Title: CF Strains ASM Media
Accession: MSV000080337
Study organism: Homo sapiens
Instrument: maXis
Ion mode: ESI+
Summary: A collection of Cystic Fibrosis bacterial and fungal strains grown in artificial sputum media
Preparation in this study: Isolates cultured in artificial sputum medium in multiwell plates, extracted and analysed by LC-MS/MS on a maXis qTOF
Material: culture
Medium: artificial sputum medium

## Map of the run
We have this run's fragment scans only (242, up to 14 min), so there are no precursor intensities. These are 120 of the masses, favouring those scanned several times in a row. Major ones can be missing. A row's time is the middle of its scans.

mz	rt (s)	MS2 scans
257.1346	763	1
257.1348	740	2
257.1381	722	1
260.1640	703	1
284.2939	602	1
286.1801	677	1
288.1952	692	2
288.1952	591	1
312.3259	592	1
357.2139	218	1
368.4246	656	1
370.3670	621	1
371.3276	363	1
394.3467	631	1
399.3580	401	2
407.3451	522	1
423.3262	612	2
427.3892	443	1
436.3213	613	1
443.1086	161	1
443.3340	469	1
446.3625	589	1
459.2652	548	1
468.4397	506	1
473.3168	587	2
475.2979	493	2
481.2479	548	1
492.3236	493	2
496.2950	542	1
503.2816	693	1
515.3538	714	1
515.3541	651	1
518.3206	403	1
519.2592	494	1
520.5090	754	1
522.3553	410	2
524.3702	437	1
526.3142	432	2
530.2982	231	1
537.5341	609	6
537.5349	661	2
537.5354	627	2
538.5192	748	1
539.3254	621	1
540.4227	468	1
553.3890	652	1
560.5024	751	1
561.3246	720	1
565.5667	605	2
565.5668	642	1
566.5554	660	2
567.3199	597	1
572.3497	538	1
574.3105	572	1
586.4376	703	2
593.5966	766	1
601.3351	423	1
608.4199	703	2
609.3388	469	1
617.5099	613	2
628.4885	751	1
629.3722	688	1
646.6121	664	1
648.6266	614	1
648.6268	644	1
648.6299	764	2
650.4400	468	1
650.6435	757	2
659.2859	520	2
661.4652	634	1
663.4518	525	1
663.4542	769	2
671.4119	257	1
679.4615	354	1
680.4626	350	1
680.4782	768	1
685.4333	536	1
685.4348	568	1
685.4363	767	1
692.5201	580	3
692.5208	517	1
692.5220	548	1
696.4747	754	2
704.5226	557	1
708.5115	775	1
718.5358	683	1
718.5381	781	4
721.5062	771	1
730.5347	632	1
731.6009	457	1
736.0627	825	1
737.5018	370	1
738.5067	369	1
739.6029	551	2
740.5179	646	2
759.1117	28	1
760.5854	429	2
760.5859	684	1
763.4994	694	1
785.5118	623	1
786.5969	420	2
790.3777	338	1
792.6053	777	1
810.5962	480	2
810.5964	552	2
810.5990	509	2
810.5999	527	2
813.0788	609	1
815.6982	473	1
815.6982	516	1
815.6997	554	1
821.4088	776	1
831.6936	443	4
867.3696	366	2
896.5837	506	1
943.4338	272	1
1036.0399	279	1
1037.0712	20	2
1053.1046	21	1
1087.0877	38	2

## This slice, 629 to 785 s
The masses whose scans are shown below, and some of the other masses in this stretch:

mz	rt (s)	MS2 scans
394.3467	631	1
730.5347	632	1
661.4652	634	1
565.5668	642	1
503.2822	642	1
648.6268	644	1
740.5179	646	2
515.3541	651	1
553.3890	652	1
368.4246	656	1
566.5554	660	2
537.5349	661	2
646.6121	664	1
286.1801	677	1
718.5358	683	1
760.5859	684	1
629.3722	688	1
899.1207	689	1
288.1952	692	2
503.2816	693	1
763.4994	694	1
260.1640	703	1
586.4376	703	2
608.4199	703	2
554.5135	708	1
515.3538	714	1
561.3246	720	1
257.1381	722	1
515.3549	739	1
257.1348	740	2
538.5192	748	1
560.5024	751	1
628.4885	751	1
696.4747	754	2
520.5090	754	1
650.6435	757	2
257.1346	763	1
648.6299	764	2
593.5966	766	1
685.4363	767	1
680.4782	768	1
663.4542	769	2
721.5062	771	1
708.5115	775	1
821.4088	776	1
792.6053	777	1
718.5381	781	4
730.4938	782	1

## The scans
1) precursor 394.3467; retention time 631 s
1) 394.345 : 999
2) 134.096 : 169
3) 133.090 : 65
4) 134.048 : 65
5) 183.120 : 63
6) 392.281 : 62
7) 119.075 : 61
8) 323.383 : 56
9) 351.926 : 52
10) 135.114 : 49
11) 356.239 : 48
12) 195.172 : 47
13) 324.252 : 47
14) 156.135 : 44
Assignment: The ion is C28H44N+. This scan alone may not settle the call.

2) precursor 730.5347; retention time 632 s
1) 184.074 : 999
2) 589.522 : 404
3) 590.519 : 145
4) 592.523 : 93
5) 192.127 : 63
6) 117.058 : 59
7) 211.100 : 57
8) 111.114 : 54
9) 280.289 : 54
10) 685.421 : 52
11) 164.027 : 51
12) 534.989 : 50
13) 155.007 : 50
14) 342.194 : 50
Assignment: Tentative composition C40H77NO8P+. (p = 0.82) Likely class: Glycerophospholipids.

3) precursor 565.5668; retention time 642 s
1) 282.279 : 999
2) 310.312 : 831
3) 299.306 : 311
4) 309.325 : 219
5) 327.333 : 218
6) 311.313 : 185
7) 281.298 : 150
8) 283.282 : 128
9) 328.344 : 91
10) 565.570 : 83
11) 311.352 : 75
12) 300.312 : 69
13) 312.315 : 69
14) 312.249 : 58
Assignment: Peaks explained: 310.312 C20H40NO+, 282.279 C18H36NO+. [M+H]+ of C36H72N2O2; probably N-[2-(hexadecanoylamino)ethyl]octadecanamide, CCCCCCCCCCCCCCCCCC(=O)NCCNC(=O)CCCCCCCCCCCCCCC or a near isomer. (p = 0.71)

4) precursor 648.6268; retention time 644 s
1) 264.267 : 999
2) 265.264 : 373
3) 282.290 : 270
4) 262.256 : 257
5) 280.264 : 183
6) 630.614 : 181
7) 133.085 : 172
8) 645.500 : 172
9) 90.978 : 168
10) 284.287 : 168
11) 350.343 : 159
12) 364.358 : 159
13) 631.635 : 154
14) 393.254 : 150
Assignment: Assigned product ions: 630.614 C42H80NO2+, 364.358 C24H46NO+, 350.343 C23H44NO+, 280.264 C18H34NO+, 264.267 C18H34N+. Tentative composition C42H82NO3+.

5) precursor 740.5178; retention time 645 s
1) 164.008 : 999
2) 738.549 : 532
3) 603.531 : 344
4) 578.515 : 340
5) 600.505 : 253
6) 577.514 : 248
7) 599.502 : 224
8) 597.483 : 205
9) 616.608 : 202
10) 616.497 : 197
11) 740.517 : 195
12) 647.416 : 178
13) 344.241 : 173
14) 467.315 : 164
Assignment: Tentative composition C41H75NO8P+. This scan alone may not settle the call.

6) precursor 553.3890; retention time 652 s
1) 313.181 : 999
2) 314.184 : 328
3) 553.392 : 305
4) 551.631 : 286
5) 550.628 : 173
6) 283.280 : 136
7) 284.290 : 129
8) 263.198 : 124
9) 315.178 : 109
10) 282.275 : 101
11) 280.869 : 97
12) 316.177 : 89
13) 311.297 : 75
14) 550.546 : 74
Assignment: Tentative composition C33H54NaO5+. This scan alone may not settle the call.

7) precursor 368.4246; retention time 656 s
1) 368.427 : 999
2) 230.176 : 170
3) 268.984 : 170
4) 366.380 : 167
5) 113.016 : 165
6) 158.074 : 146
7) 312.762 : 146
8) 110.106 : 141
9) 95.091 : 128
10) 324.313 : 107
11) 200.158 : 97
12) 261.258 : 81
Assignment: Tentative composition C25H54N+. This scan alone may not settle the call. Some main peaks are unassigned, so the spectrum may be mixed.

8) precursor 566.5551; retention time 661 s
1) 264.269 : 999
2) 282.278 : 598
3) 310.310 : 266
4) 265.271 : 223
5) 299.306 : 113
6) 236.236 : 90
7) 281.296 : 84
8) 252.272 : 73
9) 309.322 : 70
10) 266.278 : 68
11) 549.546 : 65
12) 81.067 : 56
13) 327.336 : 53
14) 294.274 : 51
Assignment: A weak lead: Cer 36:1;O2, C36H71NO3, [M+H]+. (p = 0.55)

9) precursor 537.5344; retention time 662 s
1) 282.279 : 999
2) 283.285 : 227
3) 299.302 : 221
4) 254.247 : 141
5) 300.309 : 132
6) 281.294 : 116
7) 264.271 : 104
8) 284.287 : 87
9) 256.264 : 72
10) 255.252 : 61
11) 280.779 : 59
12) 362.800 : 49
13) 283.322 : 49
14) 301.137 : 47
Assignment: Tentative composition C34H69N2O2+. (p = 0.55).
Candidates for C34H68N2O2 [M+H]+, with the chance of each: N-[2-(hexadecanoylamino)ethyl]hexadecanamide, CCCCCCCCCCCCCCCC(=O)NCCNC(=O)CCCCCCCCCCCCCCC, p=20%; 2-hexyl-N-[2-(2-hexyldecanoylamino)ethyl]decanamide, CCCCCCCCC(CCCCCC)C(=O)NCCNC(=O)C(CCCCCC)CCCCCCCC, p=3%; not listed, p=77%

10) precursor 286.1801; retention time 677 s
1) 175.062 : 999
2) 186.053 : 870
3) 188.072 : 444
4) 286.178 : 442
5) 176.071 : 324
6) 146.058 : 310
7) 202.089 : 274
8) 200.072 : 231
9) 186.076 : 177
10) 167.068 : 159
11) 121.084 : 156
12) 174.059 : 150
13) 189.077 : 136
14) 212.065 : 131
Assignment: Assigned ions: 188.072 C11H10NO2+, 176.071 C10H10NO2+. Ion C18H24NO2+, likely [M+H]+ of C18H23NO2; structure open.

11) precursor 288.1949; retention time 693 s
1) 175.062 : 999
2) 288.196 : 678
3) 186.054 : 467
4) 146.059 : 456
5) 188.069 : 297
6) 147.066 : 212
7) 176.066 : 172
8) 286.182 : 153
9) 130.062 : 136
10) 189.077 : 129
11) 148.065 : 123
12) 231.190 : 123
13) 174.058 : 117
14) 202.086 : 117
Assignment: Assigned product ions: 202.086 C12H12NO2+, 146.059 C9H8NO+. The ion is C18H26NO2+.

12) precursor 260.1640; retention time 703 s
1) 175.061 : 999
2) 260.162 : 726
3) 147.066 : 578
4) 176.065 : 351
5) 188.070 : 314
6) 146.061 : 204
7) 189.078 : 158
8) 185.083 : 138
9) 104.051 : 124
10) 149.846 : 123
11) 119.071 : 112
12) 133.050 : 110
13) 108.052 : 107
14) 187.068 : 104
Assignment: The ion is C16H22NO2+.

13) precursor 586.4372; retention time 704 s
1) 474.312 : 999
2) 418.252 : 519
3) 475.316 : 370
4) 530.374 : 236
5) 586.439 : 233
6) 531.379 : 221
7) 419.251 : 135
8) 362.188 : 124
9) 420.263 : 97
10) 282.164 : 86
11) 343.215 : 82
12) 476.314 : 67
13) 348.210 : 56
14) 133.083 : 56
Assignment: Peaks explained: 530.374 C32H53NO3P+, 474.312 C28H45NO3P+, 418.252 C24H37NO3P+, 362.188 C20H29NO3P+. Ion C36H61NO3P+, likely [M+H]+ of C36H60NO3P; structure open. (p = 0.78). Likely class: Benzene and substituted derivatives.
Candidates for C36H60NO3P [M+H]+, with the chance of each: CCCCN(CCCC)P(=O)(Oc1ccc(C(C)(C)C)cc1C(C)(C)C)Oc1ccc(C(C)(C)C)cc1C(C)(C)C (in silico), p=11%; CC(C)(C)c1cc(C(C)(C)C)c(OP(N)(=O)Oc2c(C(C)(C)C)cc(C(C)(C)C)cc2C(C)(C)C)c(C(C)(C)C)c1 (in silico), p=3%; not listed, p=86%

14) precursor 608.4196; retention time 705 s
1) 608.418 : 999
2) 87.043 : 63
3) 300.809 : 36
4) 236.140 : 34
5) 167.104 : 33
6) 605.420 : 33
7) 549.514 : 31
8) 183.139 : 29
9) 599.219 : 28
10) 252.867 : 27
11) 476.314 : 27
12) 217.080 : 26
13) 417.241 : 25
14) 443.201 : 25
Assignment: Elutes with scan 13, and together they fit one molecule, C36H60NO3P, as [M+H]+ there and [M+Na]+ here. The ion is then C36H60NNaO3P+.

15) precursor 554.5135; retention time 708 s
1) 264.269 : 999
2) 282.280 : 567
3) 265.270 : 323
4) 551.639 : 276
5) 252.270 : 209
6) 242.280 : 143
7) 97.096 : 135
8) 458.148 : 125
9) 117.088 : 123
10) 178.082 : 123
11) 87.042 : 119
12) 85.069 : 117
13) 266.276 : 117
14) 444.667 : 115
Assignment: Likely the lipid Cer 34:1;O3 (C34H67NO4, [M+H]+). Some main peaks are unassigned, so the spectrum may be mixed.

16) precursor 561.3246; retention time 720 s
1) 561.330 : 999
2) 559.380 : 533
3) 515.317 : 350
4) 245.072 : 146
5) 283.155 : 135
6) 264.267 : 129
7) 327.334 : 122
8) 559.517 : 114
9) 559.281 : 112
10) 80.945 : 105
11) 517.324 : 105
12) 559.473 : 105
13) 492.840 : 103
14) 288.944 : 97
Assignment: Neutral losses: CH2O2 to 515.317.

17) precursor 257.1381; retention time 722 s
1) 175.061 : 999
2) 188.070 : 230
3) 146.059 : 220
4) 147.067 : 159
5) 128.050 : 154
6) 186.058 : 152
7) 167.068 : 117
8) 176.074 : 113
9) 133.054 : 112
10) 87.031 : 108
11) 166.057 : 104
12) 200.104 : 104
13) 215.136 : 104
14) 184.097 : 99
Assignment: Tentative formulas, best first: C13H21O5+, score 0.18. Small ions: 128.050 C9H6N+.

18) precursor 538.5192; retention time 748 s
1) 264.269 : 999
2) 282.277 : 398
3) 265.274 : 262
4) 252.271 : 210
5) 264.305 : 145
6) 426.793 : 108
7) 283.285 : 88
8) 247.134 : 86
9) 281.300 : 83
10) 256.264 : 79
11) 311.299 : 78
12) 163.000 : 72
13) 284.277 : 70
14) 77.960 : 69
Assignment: ceramide; Cer 18:1;O2/16:0; C34H67NO3; [M+H]+.

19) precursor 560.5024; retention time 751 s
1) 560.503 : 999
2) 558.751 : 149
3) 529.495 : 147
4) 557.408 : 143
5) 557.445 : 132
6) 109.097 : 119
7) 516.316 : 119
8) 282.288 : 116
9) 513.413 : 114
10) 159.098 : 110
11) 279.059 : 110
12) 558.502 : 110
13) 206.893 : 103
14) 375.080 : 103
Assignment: Comes out with scan 18, and the two masses fit one molecule, C34H67NO3, as [M+H]+ there and [M+Na]+ here. That would make the ion C34H67NNaO3+.

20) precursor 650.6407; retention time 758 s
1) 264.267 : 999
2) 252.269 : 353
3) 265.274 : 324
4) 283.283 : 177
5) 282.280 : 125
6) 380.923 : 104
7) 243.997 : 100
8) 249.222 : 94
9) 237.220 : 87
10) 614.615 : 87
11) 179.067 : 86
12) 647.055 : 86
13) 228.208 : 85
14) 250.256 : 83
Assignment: A weak lead: Cer 42:1;O2, C42H83NO3, [M+H]+. (p = 0.64)

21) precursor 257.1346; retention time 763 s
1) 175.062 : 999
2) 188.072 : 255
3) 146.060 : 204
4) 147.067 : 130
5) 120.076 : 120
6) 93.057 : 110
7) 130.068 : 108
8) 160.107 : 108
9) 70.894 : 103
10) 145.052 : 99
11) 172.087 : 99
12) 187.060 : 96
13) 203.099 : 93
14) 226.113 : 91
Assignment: Small ions: 160.107 C6H14N3O2+.

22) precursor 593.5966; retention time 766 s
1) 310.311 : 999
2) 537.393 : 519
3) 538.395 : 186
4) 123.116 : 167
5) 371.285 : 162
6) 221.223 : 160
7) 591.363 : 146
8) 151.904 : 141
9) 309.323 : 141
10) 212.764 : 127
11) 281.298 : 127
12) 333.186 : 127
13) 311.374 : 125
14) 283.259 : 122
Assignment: Assigned product ions: 310.311 C20H40NO+, 123.116 C9H15+. Tentative composition C38H77N2O2+. Some main peaks are unassigned, so the spectrum may be mixed.

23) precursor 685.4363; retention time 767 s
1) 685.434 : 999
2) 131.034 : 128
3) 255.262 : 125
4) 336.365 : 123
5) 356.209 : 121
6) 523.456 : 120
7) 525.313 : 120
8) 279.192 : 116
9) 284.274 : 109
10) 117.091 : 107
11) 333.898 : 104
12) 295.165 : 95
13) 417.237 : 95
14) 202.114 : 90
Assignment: The ion is C42H63NaO4P+. Another ion of the same compound would help confirm this.

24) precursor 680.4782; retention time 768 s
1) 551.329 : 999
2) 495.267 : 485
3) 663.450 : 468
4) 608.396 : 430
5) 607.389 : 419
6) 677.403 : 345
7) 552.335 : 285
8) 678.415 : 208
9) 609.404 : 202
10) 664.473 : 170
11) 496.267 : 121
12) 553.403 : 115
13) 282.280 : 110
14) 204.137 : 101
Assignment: [M+NH4]+ of C42H63O4P; a weak lead is Tris(2,4-di-tert-butylphenyl)phosphate, CC(C)(C)c1ccc(OP(=O)(Oc2ccc(C(C)(C)C)cc2C(C)(C)C)Oc2ccc(C(C)(C)C)cc2C(C)(C)C)c(C(C)(C)C)c1 or something close to it. (p = 0.57).
Candidates for C42H63O4P [M+NH4]+, with the chance of each: Tris(2,4-di-tert-butylphenyl)phosphate, CC(C)(C)c1ccc(OP(=O)(Oc2ccc(C(C)(C)C)cc2C(C)(C)C)Oc2ccc(C(C)(C)C)cc2C(C)(C)C)c(C(C)(C)C)c1, p=43%; not listed, p=57%

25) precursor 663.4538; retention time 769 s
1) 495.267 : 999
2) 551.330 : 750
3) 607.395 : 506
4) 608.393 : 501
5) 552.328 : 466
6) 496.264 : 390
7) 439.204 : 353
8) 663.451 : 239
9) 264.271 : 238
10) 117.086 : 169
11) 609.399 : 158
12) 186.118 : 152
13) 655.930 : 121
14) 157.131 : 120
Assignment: Appears at about the same time as scan 24, and the two masses fit one molecule, C42H63O4P, as [M+NH4]+ there and [M+H]+ here. [M+H]+ of C42H63O4P; best candidate, uncertain: Tris(2,4-di-tert-butylphenyl)phosphate, CC(C)(C)c1ccc(OP(=O)(Oc2ccc(C(C)(C)C)cc2C(C)(C)C)Oc2ccc(C(C)(C)C)cc2C(C)(C)C)c(C(C)(C)C)c1. (p = 0.54). Likely class: Organic phosphoric acids and derivatives.
Candidates for C42H63O4P [M+H]+, with the chance of each: Tris(2,4-di-tert-butylphenyl)phosphate, CC(C)(C)c1ccc(OP(=O)(Oc2ccc(C(C)(C)C)cc2C(C)(C)C)Oc2ccc(C(C)(C)C)cc2C(C)(C)C)c(C(C)(C)C)c1, p=54%; tris(2,6-ditert-butylphenyl) phosphate, CC(C)(C)c1cccc(C(C)(C)C)c1OP(=O)(Oc1c(C(C)(C)C)cccc1C(C)(C)C)Oc1c(C(C)(C)C)cccc1C(C)(C)C, p=9%; tris(2,5-ditert-butylphenyl) phosphate, CC(C)(C)c1ccc(C(C)(C)C)c(OP(=O)(Oc2cc(C(C)(C)C)ccc2C(C)(C)C)Oc2cc(C(C)(C)C)ccc2C(C)(C)C)c1, p=3%; not listed, p=34%

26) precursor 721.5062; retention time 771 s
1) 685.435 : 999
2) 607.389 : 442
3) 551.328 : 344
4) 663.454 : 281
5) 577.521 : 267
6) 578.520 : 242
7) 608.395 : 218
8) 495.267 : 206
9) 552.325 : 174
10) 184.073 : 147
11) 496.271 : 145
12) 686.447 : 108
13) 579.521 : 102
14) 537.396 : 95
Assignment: Tentative composition C44H70N2O4P+. Another ion of the same compound would help confirm this. (p = 0.75)

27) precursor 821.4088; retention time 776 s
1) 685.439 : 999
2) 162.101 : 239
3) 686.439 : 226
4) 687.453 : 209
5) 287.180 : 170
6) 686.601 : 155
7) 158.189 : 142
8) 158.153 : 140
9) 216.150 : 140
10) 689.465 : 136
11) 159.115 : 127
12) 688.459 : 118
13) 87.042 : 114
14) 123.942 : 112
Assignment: No annotation.

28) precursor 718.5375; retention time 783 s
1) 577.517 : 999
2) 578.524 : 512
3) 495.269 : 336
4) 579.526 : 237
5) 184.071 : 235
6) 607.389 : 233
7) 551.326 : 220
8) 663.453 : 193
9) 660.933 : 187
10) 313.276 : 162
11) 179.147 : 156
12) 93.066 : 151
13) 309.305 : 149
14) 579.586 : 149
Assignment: Peaks explained: 578.524 C33H73NO4P+, 577.517 C37H69O4+. The ion is C39H77NO8P+.

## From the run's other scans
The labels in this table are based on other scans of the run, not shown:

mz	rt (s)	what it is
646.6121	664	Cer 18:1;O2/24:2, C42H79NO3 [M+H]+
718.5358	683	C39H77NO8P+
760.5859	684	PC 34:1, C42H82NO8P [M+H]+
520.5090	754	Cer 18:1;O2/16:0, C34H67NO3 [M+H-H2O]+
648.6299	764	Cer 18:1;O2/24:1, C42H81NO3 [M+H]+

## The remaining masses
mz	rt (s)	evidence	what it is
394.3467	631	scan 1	probably C28H44N+
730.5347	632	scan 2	tentatively C40H77NO8P+
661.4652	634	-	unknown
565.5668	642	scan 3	likely N-[2-(hexadecanoylamino)ethyl]octadecanamide or an isomer, C36H72N2O2 [M+H]+, usually a lab contaminant
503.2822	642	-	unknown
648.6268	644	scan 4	tentatively C42H82NO3+
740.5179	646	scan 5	tentatively C41H75NO8P+
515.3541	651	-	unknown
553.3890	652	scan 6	tentatively C33H54NaO5+
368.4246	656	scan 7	tentatively C25H54N+ (the spectrum may be mixed)
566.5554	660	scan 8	tentatively Cer 36:1;O2, C36H71NO3 [M+H]+
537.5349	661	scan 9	tentatively C34H69N2O2+
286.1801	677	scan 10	probably C18H23NO2 [M+H]+
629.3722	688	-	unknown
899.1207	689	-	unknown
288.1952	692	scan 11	probably C18H26NO2+
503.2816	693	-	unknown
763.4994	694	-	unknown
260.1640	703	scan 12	probably C16H22NO2+
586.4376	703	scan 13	probably C36H60NO3P [M+H]+
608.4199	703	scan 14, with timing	probably [M+Na]+ of the molecule that gives 586.4376 (C36H60NO3P)
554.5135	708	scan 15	likely Cer 34:1;O3, C34H67NO4 [M+H]+ (the spectrum may be mixed)
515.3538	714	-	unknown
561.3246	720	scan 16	unknown
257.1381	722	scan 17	unknown
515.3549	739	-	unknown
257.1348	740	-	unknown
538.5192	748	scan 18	Cer 18:1;O2/16:0, C34H67NO3 [M+H]+
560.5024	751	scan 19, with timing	probably [M+Na]+ of the molecule that gives 538.5192 (Cer 18:1;O2/16:0)
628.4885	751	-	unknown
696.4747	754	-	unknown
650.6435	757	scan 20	tentatively Cer 42:1;O2, C42H83NO3 [M+H]+
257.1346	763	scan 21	unknown
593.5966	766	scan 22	tentatively C38H77N2O2+ (the spectrum may be mixed)
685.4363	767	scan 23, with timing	probably [M+Na]+ of the molecule that gives 663.4542 (tentatively Tris(2,4-di-tert-butylphenyl)phosphate), usually a lab contaminant
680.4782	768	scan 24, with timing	probably [M+NH4]+ of the molecule that gives 663.4542 (tentatively Tris(2,4-di-tert-butylphenyl)phosphate), usually a lab contaminant
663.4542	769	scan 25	tentatively Tris(2,4-di-tert-butylphenyl)phosphate, C42H63O4P [M+H]+, usually a lab contaminant
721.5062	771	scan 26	tentatively C44H70N2O4P+
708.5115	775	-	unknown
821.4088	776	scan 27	unknown
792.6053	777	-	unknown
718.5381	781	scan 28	probably C39H77NO8P+
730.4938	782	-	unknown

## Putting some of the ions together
- At 703 s, 2 masses probably come from one molecule, C36H60NO3P: 586.4376 [M+H]+ and 608.4199 [M+Na]+.
- At 748 s, 2 masses probably come from one molecule, Cer 18:1;O2/16:0 (C34H67NO3): 538.5192 [M+H]+ and 560.5024 [M+Na]+.
- At 769 s, 3 masses probably come from one molecule, tentatively Tris(2,4-di-tert-butylphenyl)phosphate (C42H63O4P), usually a lab contaminant: 663.4542 [M+H]+, 685.4363 [M+Na]+ and 680.4782 [M+NH4]+.